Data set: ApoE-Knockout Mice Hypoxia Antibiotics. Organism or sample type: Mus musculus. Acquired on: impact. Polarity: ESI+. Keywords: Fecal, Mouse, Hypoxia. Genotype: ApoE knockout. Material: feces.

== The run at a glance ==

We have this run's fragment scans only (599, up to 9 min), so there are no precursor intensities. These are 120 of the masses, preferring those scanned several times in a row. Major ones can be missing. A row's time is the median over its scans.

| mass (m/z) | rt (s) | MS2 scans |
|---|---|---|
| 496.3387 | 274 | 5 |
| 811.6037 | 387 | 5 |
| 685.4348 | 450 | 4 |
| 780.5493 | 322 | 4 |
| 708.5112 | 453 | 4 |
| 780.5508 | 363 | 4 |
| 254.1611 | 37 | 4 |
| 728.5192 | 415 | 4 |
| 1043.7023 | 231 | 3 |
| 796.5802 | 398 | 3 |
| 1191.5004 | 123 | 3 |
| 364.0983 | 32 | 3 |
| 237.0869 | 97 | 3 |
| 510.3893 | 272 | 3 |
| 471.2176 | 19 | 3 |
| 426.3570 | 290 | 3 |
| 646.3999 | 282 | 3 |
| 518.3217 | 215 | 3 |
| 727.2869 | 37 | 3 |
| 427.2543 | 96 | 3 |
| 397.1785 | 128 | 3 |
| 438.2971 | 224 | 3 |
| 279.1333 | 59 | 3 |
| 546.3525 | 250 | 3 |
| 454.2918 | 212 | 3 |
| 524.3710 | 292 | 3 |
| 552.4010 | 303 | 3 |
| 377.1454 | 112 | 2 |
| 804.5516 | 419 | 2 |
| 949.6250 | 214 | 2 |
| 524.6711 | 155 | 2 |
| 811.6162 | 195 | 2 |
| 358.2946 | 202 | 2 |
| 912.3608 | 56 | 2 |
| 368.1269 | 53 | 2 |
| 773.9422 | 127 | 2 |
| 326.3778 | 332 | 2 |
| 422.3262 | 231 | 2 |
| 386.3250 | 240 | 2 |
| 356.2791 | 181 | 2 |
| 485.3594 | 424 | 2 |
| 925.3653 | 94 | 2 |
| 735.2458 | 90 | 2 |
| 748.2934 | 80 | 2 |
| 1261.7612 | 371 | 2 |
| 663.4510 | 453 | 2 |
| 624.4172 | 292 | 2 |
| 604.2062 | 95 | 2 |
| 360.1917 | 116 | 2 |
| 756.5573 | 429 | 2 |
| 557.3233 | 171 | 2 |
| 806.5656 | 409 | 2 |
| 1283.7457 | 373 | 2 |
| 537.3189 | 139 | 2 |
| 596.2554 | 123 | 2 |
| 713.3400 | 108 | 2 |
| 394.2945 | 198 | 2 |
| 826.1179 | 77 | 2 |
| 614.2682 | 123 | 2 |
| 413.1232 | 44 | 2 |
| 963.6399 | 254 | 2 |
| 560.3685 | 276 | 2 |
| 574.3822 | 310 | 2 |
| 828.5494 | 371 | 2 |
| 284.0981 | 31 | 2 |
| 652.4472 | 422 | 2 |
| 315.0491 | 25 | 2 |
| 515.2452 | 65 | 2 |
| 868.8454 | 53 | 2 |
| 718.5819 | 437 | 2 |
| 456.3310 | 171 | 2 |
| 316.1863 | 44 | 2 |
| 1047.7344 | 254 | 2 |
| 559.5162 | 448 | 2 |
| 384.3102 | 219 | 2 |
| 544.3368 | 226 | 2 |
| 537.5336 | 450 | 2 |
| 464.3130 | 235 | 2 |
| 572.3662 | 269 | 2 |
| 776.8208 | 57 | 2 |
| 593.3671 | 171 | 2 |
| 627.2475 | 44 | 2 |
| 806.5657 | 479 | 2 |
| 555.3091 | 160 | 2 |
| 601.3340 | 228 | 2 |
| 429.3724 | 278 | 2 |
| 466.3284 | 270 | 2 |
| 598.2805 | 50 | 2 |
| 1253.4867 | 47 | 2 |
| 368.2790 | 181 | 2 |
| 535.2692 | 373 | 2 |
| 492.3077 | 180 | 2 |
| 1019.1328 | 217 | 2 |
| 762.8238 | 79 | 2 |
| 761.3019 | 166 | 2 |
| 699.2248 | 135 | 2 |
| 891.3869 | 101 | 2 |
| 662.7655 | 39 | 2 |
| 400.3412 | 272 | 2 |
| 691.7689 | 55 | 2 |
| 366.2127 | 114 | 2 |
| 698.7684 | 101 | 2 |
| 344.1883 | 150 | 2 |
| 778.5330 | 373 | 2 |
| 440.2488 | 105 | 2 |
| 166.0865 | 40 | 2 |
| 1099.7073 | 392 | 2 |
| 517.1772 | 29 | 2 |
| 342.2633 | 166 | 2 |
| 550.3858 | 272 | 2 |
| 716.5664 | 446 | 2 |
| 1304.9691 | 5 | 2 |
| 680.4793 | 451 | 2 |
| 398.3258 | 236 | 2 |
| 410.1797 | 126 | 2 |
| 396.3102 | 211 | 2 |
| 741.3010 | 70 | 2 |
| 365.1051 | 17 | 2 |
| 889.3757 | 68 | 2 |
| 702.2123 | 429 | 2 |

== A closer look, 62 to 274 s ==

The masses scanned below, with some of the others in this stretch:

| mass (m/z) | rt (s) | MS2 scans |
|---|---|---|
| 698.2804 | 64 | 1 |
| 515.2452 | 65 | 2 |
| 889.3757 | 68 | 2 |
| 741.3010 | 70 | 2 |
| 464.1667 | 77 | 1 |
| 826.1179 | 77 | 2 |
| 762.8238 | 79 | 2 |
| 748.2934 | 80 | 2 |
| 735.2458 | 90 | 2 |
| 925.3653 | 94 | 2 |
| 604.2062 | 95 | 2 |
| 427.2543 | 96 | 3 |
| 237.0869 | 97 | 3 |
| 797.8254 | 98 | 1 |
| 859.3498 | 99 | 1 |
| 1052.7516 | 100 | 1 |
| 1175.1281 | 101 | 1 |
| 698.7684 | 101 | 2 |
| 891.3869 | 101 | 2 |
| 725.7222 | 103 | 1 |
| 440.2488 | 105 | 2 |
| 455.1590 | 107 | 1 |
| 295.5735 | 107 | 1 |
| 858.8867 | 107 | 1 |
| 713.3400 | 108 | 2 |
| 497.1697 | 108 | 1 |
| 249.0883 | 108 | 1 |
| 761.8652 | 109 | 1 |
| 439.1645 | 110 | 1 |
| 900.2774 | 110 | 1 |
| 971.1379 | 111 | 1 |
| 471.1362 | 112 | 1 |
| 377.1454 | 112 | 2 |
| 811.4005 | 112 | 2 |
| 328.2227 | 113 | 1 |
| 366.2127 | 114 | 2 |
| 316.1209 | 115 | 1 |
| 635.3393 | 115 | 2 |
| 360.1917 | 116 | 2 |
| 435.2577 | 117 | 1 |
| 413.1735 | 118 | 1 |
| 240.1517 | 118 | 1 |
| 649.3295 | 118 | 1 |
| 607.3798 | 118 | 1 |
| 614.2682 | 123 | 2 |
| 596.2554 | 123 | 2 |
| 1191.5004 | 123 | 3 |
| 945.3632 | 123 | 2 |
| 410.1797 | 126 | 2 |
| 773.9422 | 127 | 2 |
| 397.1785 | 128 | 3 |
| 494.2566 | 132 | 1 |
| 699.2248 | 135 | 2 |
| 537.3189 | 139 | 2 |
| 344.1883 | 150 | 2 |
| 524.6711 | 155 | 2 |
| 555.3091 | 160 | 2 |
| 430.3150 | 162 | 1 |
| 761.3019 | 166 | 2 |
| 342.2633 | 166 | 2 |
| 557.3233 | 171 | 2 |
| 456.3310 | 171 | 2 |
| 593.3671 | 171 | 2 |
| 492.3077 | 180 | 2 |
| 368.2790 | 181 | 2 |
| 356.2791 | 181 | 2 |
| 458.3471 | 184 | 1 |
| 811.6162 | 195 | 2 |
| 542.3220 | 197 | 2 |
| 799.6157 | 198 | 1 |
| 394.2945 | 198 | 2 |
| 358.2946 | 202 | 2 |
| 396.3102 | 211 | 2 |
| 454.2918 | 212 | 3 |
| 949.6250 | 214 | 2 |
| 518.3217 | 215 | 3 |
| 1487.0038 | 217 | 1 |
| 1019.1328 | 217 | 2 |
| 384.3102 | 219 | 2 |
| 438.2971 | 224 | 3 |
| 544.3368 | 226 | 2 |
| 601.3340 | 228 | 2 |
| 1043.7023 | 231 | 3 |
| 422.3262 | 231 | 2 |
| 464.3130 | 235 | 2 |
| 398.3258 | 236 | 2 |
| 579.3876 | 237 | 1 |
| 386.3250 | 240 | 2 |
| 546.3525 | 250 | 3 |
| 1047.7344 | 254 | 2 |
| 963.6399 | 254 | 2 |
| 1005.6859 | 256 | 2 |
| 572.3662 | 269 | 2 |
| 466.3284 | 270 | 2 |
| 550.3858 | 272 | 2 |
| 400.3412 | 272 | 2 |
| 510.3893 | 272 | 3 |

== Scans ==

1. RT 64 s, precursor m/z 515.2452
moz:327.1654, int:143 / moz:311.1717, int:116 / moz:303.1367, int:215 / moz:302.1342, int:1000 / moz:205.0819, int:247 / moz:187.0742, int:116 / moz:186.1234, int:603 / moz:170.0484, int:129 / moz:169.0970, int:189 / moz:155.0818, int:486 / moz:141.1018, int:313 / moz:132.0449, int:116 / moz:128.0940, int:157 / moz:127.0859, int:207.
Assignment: C21H35N6O9+; most likely C21H34N6O9 as [M+H]+. No structure assigned. This scan alone may not settle the call. Estimated probability 0.90.
Assigned peaks:
311.1717 C14H23N4O4+
302.1342 C12H20N3O6+
187.0742 C12H11O2+
186.1234 C8H16N3O2+
169.0970 C8H13N2O2+
155.0818 C7H11N2O2+
141.1018 C7H13N2O+
132.0449 C8H6NO+
127.0859 C6H11N2O+
Structure candidates for C21H34N6O9 [M+H]+, most likely first:
CC(C)C(NC(=O)C(N)CC(N)=O)C(=O)N1CCCC1C(=O)NCC(=O)NC(CCC(=O)O)C(=O)O (in silico) 17%
something else 83%

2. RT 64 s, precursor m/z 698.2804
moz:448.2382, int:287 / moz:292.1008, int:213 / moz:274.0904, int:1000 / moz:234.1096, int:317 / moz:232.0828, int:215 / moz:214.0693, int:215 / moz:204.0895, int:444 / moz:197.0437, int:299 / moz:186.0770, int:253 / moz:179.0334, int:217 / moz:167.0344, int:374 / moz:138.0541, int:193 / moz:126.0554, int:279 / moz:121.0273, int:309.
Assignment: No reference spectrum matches. No confident formula. Fragments with one fitting formula: 126.0554 C6H8NO2+.

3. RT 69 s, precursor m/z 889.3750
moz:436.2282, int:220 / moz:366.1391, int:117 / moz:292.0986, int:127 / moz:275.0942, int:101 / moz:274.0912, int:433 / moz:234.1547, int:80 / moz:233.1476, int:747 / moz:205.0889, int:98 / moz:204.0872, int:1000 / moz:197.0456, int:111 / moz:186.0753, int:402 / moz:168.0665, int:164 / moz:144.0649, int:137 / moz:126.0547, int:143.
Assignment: Best ion formula, uncertain: C35H61N4O22+. Estimated probability 0.71.
Assigned peaks:
366.1391 C14H24NO10+
292.0986 C6H18N3O10+
274.0912 C11H16NO7+
204.0872 C8H14NO5+
186.0753 C8H12NO4+
144.0649 C6H10NO3+
126.0547 C6H8NO2+

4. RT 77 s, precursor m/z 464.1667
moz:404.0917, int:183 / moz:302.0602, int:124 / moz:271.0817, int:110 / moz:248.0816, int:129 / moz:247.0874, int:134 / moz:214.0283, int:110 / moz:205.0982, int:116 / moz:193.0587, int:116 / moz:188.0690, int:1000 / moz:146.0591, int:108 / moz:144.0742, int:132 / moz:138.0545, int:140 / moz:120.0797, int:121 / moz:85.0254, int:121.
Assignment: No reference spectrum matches. No confident formula. Fragments with one fitting formula: 120.0797 C8H10N+.

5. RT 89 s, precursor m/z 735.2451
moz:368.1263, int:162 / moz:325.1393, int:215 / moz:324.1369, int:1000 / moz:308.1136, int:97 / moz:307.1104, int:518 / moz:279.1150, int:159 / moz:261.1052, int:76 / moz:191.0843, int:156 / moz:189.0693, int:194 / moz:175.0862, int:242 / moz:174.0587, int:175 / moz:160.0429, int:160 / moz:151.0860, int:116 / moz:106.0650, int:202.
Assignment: Best ion formula, uncertain: C32H43N6O10S2+. Estimated probability 0.89.
Assigned peaks:
261.1052 C14H17N2OS+
175.0862 C10H11N2O+
174.0587 C7H12NO2S+
160.0429 C6H10NO2S+
151.0860 C8H11N2O+
106.0650 C7H8N+

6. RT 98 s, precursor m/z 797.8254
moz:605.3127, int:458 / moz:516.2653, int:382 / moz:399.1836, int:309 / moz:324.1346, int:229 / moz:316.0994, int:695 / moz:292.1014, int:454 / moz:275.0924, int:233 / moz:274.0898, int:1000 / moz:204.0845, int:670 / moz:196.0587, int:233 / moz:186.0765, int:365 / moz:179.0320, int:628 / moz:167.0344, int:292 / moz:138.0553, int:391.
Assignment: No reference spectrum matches. No confident formula. Fragments with one fitting formula: 138.0553 C7H8NO2+.

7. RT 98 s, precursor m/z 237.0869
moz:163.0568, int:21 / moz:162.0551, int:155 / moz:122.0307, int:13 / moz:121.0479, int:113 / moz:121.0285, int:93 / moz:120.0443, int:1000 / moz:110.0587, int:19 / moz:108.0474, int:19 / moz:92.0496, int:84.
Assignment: [M+H]+ of C11H12N2O4, probably 2-[(4-acetamidobenzoyl)amino]acetic acid, CC(=O)Nc1ccc(C(=O)NCC(=O)O)cc1. Estimated probability 0.75.
Assigned peaks:
162.0551 C9H8NO2+ (*C(=O)c1ccc(NC(C)=O)cc1)
121.0285 C7H5O2+
120.0443 C7H6NO+
92.0496 C6H6N+
Structure candidates for C11H12N2O4 [M+H]+, most likely first:
2-[(4-acetamidobenzoyl)amino]acetic acid, CC(=O)Nc1ccc(C(=O)NCC(=O)O)cc1 75%
something else 25%

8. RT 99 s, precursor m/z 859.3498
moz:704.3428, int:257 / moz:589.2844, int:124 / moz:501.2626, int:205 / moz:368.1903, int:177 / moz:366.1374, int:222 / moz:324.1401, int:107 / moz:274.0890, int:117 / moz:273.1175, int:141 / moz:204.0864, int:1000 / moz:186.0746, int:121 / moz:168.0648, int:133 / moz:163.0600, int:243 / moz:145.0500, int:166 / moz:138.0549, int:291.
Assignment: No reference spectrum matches. No confident formula. Fragments with one fitting formula: 138.0549 C7H8NO2+.

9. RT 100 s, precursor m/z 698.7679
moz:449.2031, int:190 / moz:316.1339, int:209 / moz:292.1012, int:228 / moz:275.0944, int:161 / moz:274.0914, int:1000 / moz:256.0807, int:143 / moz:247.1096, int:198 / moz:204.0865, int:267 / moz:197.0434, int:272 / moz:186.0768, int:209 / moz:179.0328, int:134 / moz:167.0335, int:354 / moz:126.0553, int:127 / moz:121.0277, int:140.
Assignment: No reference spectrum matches. No confident formula. Fragments with one fitting formula: 126.0553 C6H8NO2+.

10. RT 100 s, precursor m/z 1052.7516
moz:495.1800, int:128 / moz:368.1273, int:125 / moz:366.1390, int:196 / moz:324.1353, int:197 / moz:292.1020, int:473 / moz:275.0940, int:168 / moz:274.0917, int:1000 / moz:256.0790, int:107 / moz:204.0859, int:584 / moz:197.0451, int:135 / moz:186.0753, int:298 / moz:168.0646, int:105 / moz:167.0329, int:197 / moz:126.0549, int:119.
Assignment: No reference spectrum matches. No confident formula. Fragments with one fitting formula: 126.0549 C6H8NO2+.

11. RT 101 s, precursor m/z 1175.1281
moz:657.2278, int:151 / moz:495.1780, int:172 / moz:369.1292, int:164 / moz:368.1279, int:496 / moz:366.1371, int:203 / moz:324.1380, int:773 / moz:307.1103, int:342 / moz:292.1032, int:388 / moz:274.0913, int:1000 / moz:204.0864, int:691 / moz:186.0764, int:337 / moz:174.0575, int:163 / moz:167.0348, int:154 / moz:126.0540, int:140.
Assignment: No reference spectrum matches. No confident formula.

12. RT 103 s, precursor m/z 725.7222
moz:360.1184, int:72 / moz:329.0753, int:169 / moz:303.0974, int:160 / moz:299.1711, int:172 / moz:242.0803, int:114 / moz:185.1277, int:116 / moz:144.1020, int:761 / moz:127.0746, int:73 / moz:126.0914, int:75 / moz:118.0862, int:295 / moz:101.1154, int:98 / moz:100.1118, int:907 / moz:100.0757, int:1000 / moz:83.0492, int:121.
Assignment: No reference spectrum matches. No confident formula. Fragments with one fitting formula: 144.1020 C7H14NO2+, 126.0914 C7H12NO+, 118.0862 C5H12NO2+, 100.1118 C6H14N+, 100.0757 C5H10NO+, 83.0492 C5H7O+.

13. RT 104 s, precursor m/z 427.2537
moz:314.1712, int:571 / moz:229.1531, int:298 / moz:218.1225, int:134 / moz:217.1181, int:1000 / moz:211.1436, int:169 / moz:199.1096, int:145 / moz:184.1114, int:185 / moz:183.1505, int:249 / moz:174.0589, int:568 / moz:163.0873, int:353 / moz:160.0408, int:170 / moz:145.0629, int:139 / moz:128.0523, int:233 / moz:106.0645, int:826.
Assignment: Best ion formula, uncertain: C20H35N4O6+. Estimated probability 0.52.
Assigned peaks:
314.1712 C14H24N3O5+
229.1531 C11H21N2O3+
217.1181 C9H17N2O4+
211.1436 C11H19N2O2+
199.1096 C12H13N3+•
184.1114 C13H14N+
145.0629 C8H7N3+•
106.0645 C7H8N+

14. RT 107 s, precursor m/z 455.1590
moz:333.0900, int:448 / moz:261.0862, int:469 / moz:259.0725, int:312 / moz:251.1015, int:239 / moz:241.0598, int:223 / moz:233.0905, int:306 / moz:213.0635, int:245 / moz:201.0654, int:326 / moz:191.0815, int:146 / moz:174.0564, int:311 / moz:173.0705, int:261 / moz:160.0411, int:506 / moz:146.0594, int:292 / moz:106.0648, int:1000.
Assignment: C19H27N4O7S+; most likely C19H26N4O7S as [M+H]+. No structure assigned. Estimated probability 0.82.
Assigned peaks:
333.0900 C16H17N2O4S+
251.1015 C12H15N2O4+
233.0905 C12H13N2O3+
213.0635 C9H11NO5+•
191.0815 C10H11N2O2+
173.0705 C10H9N2O+
146.0594 C9H8NO+
106.0648 C7H8N+
Structure candidates for C19H26N4O7S [M+H]+, most likely first:
CC1(C)SC(C(NC(=O)C(N)c2ccccc2)C(=O)NC(CO)C(=O)O)NC1C(=O)O (in silico) 15%
something else 85%

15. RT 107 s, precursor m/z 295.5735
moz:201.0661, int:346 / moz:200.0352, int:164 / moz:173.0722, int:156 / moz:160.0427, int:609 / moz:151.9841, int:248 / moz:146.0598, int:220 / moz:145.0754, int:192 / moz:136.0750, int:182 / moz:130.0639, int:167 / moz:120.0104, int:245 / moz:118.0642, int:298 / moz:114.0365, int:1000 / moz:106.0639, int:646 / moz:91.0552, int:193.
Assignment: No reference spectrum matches. No confident formula.

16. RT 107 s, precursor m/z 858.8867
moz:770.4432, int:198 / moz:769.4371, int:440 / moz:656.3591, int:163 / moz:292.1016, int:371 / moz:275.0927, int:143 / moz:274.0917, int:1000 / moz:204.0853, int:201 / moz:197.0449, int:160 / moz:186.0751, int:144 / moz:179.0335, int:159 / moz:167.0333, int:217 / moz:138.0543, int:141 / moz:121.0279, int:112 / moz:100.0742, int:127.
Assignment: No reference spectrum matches. No confident formula.

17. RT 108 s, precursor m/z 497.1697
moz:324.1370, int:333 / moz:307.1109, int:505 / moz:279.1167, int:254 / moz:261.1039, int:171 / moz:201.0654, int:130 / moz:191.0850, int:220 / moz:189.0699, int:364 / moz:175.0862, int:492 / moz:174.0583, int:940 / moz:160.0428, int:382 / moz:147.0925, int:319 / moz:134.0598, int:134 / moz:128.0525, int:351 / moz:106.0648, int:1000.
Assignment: Reads as calcium adduct ion (CaC17H35N3O9S+). Estimated probability 0.57.

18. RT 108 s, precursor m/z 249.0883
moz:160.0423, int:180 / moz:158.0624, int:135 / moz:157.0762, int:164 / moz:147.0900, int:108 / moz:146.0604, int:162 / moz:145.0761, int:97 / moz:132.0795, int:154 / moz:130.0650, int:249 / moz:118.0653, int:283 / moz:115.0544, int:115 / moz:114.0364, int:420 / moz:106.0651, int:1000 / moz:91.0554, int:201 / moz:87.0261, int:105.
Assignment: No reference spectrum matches. No confident formula. Fragments with one fitting formula: 157.0762 C10H9N2+, 145.0761 C9H9N2+, 130.0650 C9H8N+, 118.0653 C8H8N+, 115.0544 C9H7+, 106.0651 C7H8N+. Possible markers: 130.0650 (indole methylene).

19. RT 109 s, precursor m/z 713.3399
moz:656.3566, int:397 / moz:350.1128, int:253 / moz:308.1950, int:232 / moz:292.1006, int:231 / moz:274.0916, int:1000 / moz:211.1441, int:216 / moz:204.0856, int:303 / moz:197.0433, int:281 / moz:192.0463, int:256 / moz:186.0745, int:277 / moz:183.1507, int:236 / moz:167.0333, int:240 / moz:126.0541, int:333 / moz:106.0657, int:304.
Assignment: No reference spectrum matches. No confident formula. Fragments with one fitting formula: 106.0657 C7H8N+.

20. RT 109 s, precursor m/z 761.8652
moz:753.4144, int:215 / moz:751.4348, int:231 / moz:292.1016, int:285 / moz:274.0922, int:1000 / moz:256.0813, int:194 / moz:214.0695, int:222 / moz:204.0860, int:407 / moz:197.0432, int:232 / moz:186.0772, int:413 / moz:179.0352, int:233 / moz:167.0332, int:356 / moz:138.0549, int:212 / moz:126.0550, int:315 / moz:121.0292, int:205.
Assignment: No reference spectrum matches. No confident formula. Fragments with one fitting formula: 138.0549 C7H8NO2+, 126.0550 C6H8NO2+.

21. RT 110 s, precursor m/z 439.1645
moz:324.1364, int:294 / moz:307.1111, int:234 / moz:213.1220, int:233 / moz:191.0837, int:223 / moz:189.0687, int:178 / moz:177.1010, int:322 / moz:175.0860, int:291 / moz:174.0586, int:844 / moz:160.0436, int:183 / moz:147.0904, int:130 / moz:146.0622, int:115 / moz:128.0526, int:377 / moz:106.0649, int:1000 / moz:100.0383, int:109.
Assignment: C19H27N4O6S+; most likely C19H26N4O6S as [M+H]+. No structure assigned. This scan alone may not settle the call. Estimated probability 0.81.
Assigned peaks:
324.1364 C15H22N3O3S+
307.1111 C15H19N2O3S+
213.1220 C10H17N2O3+
191.0837 C7H15N2O2S+
177.1010 C10H13N2O+
175.0860 C10H11N2O+
174.0586 C7H12NO2S+
147.0904 C9H11N2+
128.0526 C6H10NS+
106.0649 C7H8N+
100.0383 C4H6NO2+

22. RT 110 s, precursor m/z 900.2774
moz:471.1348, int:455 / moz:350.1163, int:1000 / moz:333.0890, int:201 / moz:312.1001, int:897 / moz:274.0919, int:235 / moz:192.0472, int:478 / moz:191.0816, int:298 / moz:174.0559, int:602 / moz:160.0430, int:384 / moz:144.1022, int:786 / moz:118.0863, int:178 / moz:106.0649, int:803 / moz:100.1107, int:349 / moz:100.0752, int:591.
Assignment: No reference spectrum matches. No confident formula. Fragments with one fitting formula: 144.1022 C7H14NO2+, 118.0863 C5H12NO2+, 106.0649 C7H8N+.

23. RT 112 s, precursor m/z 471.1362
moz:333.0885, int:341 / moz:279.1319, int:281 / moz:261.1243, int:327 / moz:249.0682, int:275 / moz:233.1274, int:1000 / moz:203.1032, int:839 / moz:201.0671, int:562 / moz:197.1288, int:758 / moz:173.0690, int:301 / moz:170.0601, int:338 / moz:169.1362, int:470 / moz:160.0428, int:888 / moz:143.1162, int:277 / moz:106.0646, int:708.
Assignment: Best ion formula, uncertain: C19H27N4O6S2+. Estimated probability 0.69.
Assigned peaks:
261.1243 C17H15N3+•
249.0682 C12H13N2O2S+
233.1274 C13H17N2O2+
203.1032 C8H15N2O4+
197.1288 C10H17N2O2+
170.0601 C11H8NO+
160.0428 C6H10NO2S+
106.0646 C7H8N+
Structure candidates for C19H26N4O6S2 [M+H]+, most likely first:
CC1(C)SC(C(NC(=O)C(N)c2ccccc2)C(=O)NC(CS)C(=O)O)NC1C(=O)O (in silico) 17%
something else 83%

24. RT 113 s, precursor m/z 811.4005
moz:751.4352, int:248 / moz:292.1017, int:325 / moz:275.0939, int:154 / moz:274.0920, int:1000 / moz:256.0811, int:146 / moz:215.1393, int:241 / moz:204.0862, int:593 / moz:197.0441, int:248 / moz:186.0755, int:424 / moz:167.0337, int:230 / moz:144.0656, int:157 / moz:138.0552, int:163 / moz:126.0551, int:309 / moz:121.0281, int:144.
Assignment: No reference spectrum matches. No confident formula. Fragments with one fitting formula: 144.0656 C6H10NO3+, 138.0552 C7H8NO2+, 126.0551 C6H8NO2+.

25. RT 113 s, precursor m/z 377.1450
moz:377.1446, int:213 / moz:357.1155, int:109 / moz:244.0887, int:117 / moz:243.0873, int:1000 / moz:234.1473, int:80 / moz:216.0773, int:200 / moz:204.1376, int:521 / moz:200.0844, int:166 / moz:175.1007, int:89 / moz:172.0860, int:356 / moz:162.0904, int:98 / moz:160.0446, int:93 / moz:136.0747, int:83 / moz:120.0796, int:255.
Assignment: [M+H]+ of C17H20N4O6; best candidate, uncertain: Riboflavin, Cc1cc2nc3c(=O)[nH]c(=O)nc-3n(CC(O)C(O)C(O)CO)c2cc1C. Estimated probability 0.58.
Assigned peaks:
377.1446 C17H21N4O6+ precursor
243.0873 C12H11N4O2+
204.1376 C13H18NO+
172.0860 C10H10N3+
162.0904 C10H12NO+
136.0747 C8H10NO+
120.0796 C8H10N+
Structure candidates for C17H20N4O6 [M+H]+, most likely first:
Riboflavin, Cc1cc2nc3c(=O)[nH]c(=O)nc-3n(CC(O)C(O)C(O)CO)c2cc1C 58%
Cc1ccc2c(nc3c(=O)[nH]c(=O)nc-3n2CC(O)C(O)C(O)CO)c1C 7%
something else 35%

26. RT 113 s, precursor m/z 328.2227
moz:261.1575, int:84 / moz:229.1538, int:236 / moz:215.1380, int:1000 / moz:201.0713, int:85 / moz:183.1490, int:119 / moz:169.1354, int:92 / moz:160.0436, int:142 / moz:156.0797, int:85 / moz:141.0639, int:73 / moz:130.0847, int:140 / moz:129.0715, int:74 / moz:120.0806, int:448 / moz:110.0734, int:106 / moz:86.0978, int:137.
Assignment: C16H30N3O4+; most likely C16H29N3O4 as [M+H]+. No structure assigned. Estimated probability 0.80.
Assigned peaks:
229.1538 C11H21N2O3+
215.1380 C10H19N2O3+
183.1490 C10H19N2O+
156.0797 C11H10N+
120.0806 C8H10N+
Structure candidates for C16H29N3O4 [M+H]+, most likely first:
Leu-Pro-Val, CC(C)CC(N)C(=O)N1CCCC1C(=O)NC(C(=O)O)C(C)C 7%
Ile-Pro-Val, CCC(C)C(N)C(=O)N1CCCC1C(=O)NC(C(=O)O)C(C)C 6%
something else 87%

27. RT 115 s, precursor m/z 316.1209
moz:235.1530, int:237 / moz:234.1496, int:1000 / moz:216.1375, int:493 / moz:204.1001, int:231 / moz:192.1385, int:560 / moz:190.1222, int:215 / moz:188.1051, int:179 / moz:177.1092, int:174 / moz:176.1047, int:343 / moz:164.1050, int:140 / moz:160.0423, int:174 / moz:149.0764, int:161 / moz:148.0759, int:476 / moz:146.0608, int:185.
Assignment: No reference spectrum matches. Candidate ion formulas, none certain: C14H22NO5S+ 0.18.

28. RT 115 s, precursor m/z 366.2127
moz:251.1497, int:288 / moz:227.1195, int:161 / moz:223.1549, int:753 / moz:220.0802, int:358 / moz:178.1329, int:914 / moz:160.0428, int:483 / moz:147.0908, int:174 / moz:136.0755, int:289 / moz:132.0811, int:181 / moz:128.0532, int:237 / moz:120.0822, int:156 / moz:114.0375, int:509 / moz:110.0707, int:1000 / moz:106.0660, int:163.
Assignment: Best ion formula, uncertain: C17H28N5O4+. Estimated probability 0.59.
Assigned peaks:
251.1497 C12H19N4O2+
223.1549 C11H19N4O+
178.1329 C10H16N3+
147.0908 C9H11N2+
136.0755 C8H10NO+
132.0811 C9H10N+
110.0707 C5H8N3+
Structure candidates for C17H27N5O4 [M+H]+, most likely first:
CCC(C)C(NC(=O)C(N)Cc1cnc[nH]1)C(=O)N1CCCC1C(=O)O 20%
CCC(C)C(N)C(=O)NC(Cc1cnc[nH]1)C(=O)N1CCCC1C(=O)O 11%
CC(C)CC(NC(=O)C(N)Cc1cnc[nH]1)C(=O)N1CCCC1C(=O)O 11%
CC(C)CC(N)C(=O)NC(Cc1cnc[nH]1)C(=O)N1CCCC1C(=O)O 4%
CC(C)CC(NC(=O)C1CCCN1C(=O)C(N)Cc1cnc[nH]1)C(=O)O 4%
something else 50%

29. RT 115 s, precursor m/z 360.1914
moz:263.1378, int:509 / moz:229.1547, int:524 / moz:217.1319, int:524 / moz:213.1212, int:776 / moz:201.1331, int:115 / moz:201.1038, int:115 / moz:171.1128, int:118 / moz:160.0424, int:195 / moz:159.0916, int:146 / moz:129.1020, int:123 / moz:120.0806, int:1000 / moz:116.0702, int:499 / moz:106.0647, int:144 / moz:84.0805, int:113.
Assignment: C19H26N3O4+; most likely C19H25N3O4 as [M+H]+. No structure assigned. Estimated probability 0.72.
Assigned peaks:
263.1378 C14H19N2O3+
229.1547 C11H21N2O3+
171.1128 C8H15N2O2+
159.0916 C10H11N2+
129.1020 C6H13N2O+
120.0806 C8H10N+
116.0702 C5H10NO2+
106.0647 C7H8N+
84.0805 C5H10N+
Structure candidates for C19H25N3O4 [M+H]+, most likely first:
Phe-Pro-Pro, NC(Cc1ccccc1)C(=O)N1CCCC1C(=O)N1CCCC1C(=O)O 18%
Pro-Phe-Pro, O=C(NC(Cc1ccccc1)C(=O)N1CCCC1C(=O)O)C1CCCN1 3%
something else 79%

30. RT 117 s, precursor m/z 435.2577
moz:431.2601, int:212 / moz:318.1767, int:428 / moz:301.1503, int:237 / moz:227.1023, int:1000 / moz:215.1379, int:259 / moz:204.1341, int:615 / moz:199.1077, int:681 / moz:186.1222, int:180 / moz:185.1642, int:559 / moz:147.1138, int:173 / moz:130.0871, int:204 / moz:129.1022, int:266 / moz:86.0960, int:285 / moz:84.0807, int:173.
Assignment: Best ion formula, uncertain: C22H35N4O5+. This scan alone may not settle the call. Estimated probability 0.56.
Assigned peaks:
301.1503 C12H21N4O5+
227.1023 C10H15N2O4+
215.1379 C10H19N2O3+
204.1341 C8H18N3O3+
199.1077 C9H15N2O3+
185.1642 C10H21N2O+
129.1022 C6H13N2O+
86.0960 C5H12N+
84.0807 C5H10N+

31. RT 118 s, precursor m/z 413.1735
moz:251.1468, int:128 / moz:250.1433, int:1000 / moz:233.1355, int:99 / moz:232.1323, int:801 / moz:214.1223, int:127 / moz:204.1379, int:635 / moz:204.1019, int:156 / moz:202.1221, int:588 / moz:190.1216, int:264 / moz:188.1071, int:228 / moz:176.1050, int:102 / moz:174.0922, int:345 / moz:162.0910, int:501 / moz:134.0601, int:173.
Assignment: Best ion formula, uncertain: C19H29N2O6S+. This scan alone may not settle the call. Estimated probability 0.78.
Assigned peaks:
250.1433 C14H20NO3+
232.1323 C14H18NO2+
214.1223 C14H16NO+
204.1379 C13H18NO+
204.1019 C12H14NO2+
202.1221 C13H16NO+
190.1216 C12H16NO+
188.1071 C12H14NO+
162.0910 C10H12NO+
134.0601 C8H8NO+

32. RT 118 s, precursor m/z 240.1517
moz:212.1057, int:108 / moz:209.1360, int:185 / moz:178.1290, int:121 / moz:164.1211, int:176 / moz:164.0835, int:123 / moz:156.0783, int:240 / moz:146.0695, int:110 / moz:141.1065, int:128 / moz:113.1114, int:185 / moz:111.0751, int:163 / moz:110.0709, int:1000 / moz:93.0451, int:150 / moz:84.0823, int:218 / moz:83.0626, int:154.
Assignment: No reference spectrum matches. No confident formula. Fragments with one fitting formula: 110.0709 C5H8N3+. Possible markers: 110.0709 (histidine immonium).

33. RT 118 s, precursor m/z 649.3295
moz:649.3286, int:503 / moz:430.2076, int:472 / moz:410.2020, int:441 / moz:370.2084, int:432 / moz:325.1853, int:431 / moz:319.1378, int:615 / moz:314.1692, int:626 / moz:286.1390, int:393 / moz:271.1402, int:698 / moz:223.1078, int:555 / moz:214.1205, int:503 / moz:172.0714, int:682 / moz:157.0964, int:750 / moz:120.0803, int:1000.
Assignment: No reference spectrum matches. Candidate ion formulas, none certain: C28H49N4O13+ 0.12. Fragments with one fitting formula: 120.0803 C8H10N+. Possible markers: 120.0803 (phenylalanine immonium).

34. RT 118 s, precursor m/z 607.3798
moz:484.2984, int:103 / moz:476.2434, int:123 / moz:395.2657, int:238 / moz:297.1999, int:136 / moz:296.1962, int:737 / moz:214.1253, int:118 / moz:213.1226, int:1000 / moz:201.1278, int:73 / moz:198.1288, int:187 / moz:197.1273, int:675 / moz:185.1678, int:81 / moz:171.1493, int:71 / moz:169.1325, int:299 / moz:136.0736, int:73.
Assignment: Tentatively CC(C)C(NC(=O)C1CCCN1)C(=O)NC(C(=O)NC(C(=O)N1CCCC1C(=O)N1CCCC1C(=O)O)C(C)C)C(C)C or a related isomer (C30H50N6O7, [M+H]+). Estimated probability 0.59. Likely class: Polypeptides.
Assigned peaks:
296.1962 C15H26N3O3+
213.1226 C10H17N2O3+
201.1278 C14H17O+
197.1273 C10H17N2O2+
171.1493 C9H19N2O+
169.1325 C9H17N2O+

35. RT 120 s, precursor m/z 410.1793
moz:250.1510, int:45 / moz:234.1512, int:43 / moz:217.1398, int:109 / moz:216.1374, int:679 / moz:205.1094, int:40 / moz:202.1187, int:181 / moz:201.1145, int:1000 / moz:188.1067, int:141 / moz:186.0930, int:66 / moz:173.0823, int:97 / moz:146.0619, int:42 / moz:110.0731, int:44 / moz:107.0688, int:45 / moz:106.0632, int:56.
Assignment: Best ion formula, uncertain: C20H28NO8+. This scan alone may not settle the call. Estimated probability 0.70.
Assigned peaks:
216.1374 C14H18NO+
201.1145 C13H15NO+•
188.1067 C12H14NO+

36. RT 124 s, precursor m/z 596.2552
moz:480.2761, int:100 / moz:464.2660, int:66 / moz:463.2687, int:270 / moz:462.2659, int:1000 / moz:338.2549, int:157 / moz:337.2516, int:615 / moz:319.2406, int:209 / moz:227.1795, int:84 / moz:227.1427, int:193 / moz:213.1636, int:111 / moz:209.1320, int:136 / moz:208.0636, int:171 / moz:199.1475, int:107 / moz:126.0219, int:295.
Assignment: Tentatively 3-Sulfocholyltaurine, CC(CCC(=O)NCCS(=O)(=O)O)C1CCC2C3C(O)CC4CC(OS(=O)(=O)O)CCC4(C)C3CC(O)C12C or a related isomer (C26H45NO10S2, [M+H]+). Estimated probability 0.53.
Assigned peaks:
464.2660 C22H42NO7S+
337.2516 C24H33O+
319.2406 C24H31+
227.1795 C17H23+
227.1427 C16H19O+
213.1636 C16H21+
209.1320 C16H17+
208.0636 C7H14NO4S+
199.1475 C15H19+
126.0219 C2H8NO3S+
Structure candidates for C26H45NO10S2 [M+H]+, most likely first:
3-Sulfocholyltaurine, CC(CCC(=O)NCCS(=O)(=O)O)C1CCC2C3C(O)CC4CC(OS(=O)(=O)O)CCC4(C)C3CC(O)C12C 40%
CC(CCC(=O)NCCS(=O)(=O)O)C1CCC2C3C(OS(=O)(=O)O)CC4CC(O)CCC4(C)C3CC(O)C12C 13%
CC(CCC(=O)NCCS(=O)(=O)O)C1CCC2C3C(OS(=O)(=O)O)C(O)C4CC(O)CCC4(C)C3CCC12C 6%
something else 41%

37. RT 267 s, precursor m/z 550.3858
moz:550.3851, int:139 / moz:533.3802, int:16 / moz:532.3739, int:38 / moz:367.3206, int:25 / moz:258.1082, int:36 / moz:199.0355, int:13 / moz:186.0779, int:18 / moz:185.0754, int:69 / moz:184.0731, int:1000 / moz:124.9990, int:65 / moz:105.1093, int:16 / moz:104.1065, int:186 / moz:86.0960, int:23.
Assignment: Level 3: LPC 20:1 | C28H56NO7P | [M+H]+.
Assigned peaks:
550.3851 C28H57NO7P+ precursor
184.0731 C5H15NO4P+
124.9990 C2H6O4P+
104.1065 C5H14NO+

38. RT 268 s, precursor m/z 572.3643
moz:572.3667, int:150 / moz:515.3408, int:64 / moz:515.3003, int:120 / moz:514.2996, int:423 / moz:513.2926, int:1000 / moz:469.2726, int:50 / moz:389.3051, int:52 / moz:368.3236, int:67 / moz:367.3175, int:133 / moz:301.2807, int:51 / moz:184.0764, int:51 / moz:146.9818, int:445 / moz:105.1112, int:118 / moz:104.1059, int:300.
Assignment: Comes out with scan 37, and together they fit one molecule, C28H56NO7P, as [M+H]+ there and [M+Na]+ here. So this ion is probably C28H56NNaO7P+.
Assigned peaks:
572.3667 C28H56NNaO7P+ precursor
513.2926 C25H47NaO7P+
389.3051 C25H41O3+
367.3175 C21H44NaO3+
146.9818 C2H5NaO4P+
104.1059 C5H14NO+

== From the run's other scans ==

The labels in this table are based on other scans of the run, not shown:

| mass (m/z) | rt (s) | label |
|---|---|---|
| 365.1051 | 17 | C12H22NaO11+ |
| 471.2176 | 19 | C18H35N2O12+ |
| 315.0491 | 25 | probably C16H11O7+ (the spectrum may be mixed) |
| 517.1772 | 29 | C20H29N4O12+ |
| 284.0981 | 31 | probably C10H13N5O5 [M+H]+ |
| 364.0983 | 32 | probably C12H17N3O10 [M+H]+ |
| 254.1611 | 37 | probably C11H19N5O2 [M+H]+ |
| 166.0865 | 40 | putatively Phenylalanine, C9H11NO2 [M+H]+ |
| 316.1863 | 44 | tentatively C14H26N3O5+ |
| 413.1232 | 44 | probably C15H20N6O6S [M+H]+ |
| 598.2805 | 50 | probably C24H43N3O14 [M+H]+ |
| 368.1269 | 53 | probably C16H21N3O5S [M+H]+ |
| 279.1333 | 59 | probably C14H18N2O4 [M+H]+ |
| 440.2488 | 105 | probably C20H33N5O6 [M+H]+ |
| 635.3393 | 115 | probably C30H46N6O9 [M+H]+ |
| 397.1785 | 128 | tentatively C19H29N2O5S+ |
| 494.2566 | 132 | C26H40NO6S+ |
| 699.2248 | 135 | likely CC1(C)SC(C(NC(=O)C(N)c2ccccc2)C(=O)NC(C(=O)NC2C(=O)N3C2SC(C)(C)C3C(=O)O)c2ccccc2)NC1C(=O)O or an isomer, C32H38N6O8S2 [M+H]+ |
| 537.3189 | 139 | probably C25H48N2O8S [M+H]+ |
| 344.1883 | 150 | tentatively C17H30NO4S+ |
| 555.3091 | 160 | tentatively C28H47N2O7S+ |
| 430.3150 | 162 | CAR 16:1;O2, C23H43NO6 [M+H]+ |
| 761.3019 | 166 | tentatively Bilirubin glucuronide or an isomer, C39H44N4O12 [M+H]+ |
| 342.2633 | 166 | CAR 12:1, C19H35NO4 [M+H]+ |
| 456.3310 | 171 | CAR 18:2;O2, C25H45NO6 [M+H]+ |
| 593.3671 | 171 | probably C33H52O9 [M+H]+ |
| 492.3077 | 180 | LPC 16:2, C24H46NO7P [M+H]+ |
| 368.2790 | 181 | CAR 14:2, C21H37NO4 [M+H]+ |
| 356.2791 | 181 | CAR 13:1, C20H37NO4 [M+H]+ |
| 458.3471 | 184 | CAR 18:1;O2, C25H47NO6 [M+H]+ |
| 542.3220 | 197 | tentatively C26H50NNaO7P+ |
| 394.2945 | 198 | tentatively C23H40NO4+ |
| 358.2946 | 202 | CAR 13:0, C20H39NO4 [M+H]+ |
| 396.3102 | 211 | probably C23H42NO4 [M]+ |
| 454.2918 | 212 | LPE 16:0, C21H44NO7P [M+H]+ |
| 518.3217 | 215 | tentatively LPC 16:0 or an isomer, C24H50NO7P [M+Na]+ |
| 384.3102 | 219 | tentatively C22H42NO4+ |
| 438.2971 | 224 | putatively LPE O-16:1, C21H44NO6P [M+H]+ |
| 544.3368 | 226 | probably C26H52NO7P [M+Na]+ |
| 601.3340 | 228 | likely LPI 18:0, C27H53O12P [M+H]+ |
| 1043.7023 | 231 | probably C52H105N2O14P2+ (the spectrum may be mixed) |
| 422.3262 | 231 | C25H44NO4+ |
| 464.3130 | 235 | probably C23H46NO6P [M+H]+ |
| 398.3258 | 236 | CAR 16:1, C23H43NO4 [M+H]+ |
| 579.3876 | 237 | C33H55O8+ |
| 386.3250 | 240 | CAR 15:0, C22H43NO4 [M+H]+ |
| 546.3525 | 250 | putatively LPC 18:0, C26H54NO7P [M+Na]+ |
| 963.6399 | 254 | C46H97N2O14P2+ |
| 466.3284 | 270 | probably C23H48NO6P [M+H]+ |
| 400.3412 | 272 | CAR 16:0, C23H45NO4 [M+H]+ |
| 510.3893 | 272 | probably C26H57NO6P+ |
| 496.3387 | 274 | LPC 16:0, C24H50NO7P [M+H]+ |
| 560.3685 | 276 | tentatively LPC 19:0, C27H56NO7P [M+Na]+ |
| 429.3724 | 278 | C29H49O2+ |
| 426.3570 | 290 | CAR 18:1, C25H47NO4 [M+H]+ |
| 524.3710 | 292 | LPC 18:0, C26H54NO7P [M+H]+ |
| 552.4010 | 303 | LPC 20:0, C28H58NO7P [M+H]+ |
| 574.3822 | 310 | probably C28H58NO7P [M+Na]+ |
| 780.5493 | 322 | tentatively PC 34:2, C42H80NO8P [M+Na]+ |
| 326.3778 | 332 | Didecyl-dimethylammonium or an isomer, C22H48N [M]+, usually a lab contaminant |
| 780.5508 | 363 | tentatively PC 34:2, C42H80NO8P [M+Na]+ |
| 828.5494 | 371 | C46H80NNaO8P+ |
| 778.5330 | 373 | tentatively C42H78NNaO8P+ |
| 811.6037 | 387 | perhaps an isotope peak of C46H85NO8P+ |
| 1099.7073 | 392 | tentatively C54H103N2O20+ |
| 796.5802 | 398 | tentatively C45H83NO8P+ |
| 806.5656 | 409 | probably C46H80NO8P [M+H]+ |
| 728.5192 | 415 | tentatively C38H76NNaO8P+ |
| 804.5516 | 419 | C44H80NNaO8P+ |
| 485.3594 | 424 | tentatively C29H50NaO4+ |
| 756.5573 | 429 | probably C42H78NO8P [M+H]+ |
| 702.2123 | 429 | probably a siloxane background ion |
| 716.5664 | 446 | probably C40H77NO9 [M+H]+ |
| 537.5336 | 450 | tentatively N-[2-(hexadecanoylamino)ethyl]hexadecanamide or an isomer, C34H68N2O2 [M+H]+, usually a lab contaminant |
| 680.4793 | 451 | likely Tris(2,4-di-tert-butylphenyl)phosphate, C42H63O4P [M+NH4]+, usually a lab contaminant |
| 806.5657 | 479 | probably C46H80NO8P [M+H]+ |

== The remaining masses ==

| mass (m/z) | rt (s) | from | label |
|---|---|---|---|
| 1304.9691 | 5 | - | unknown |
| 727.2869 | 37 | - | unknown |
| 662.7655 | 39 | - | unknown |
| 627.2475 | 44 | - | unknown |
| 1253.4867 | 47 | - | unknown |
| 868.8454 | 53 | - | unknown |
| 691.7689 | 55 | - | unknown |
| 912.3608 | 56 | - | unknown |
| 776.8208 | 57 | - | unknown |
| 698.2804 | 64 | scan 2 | unknown |
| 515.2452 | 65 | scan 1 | probably C21H34N6O9 [M+H]+ |
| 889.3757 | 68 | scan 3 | tentatively C35H61N4O22+ |
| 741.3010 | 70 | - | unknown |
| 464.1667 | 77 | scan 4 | unknown |
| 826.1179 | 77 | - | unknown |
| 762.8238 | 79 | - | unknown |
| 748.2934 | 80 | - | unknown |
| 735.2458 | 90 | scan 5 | tentatively C32H43N6O10S2+ |
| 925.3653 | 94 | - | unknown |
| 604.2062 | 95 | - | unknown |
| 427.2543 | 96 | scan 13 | tentatively C20H35N4O6+ |
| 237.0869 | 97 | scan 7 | likely 2-[(4-acetamidobenzoyl)amino]acetic acid, C11H12N2O4 [M+H]+ |
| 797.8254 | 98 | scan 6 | unknown |
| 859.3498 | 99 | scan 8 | unknown |
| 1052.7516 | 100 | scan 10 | unknown |
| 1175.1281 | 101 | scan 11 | unknown |
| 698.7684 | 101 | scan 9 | unknown |
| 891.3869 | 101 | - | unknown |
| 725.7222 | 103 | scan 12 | unknown |
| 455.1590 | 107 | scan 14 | probably C19H26N4O7S [M+H]+ |
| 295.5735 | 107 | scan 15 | unknown |
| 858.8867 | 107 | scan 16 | unknown |
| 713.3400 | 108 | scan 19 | unknown |
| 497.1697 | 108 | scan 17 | probably a calcium adduct ion |
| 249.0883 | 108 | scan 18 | unknown |
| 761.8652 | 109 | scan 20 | unknown |
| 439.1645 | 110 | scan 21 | probably C19H26N4O6S [M+H]+ |
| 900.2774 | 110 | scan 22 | unknown |
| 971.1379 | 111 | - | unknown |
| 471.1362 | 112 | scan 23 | tentatively C19H27N4O6S2+ |
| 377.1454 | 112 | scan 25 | tentatively Riboflavin, C17H20N4O6 [M+H]+ |
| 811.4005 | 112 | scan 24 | unknown |
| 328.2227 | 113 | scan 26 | probably C16H29N3O4 [M+H]+ |
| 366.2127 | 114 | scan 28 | tentatively C17H28N5O4+ |
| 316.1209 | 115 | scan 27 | unknown |
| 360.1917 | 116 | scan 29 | probably C19H25N3O4 [M+H]+ |
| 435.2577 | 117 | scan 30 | tentatively C22H35N4O5+ |
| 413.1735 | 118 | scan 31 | tentatively C19H29N2O6S+ |
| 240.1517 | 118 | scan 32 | unknown |
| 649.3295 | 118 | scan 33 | unknown |
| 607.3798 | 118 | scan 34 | tentatively CC(C)C(NC(=O)C1CCCN1)C(=O)NC(C(=O)NC(C(=O)N1CCCC1C(=O)N1CCCC1C(=O)O)C(C)C)C(C)C or an isomer, C30H50N6O7 [M+H]+ |
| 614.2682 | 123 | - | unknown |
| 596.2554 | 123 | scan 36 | tentatively 3-Sulfocholyltaurine or an isomer, C26H45NO10S2 [M+H]+ |
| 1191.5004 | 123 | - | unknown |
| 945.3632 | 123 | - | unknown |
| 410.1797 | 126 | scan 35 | tentatively C20H28NO8+ |
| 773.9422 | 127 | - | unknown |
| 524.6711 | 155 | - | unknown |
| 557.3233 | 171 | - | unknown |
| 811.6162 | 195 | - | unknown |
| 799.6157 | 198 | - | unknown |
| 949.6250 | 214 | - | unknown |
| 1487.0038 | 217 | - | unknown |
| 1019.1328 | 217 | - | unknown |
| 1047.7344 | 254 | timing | probably [2M+H]+ of the molecule that gives 546.3525 (putatively LPC 18:0) |
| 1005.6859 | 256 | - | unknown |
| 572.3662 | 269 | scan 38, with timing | probably [M+Na]+ of the molecule that gives 550.3858 (LPC 20:1) |
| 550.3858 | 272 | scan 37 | LPC 20:1, C28H56NO7P [M+H]+ |
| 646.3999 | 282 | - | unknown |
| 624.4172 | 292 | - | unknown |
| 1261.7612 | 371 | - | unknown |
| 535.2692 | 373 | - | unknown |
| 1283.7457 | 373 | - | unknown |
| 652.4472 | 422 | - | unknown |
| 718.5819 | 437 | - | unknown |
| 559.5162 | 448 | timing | probably [M+Na]+ of the molecule that gives 537.5336 (tentatively N-[2-(hexadecanoylamino)ethyl]hexadecanamide or an isomer), usually a lab contaminant |
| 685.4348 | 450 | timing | probably [M+Na]+ of the molecule that gives 680.4793 (likely Tris(2,4-di-tert-butylphenyl)phosphate), usually a lab contaminant |
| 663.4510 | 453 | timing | probably [M+H]+ of the molecule that gives 680.4793 (likely Tris(2,4-di-tert-butylphenyl)phosphate), usually a lab contaminant |
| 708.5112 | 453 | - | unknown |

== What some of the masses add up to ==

- At 250 s, 2 masses probably come from one molecule, putatively LPC 18:0 (C26H54NO7P): 546.3525 [M+Na]+ and 1047.7344 [2M+H]+.
- At 272 s, 2 masses probably come from one molecule, LPC 20:1 (C28H56NO7P): 550.3858 [M+H]+ and 572.3662 [M+Na]+.
- At 450 s, 2 masses probably come from one molecule, tentatively N-[2-(hexadecanoylamino)ethyl]hexadecanamide or an isomer (C34H68N2O2), usually a lab contaminant: 537.5336 [M+H]+ and 559.5162 [M+Na]+.
- At 451 s, 3 masses probably come from one molecule, likely Tris(2,4-di-tert-butylphenyl)phosphate (C42H63O4P), usually a lab contaminant: 680.4793 [M+NH4]+, 663.4510 [M+H]+ and 685.4348 [M+Na]+.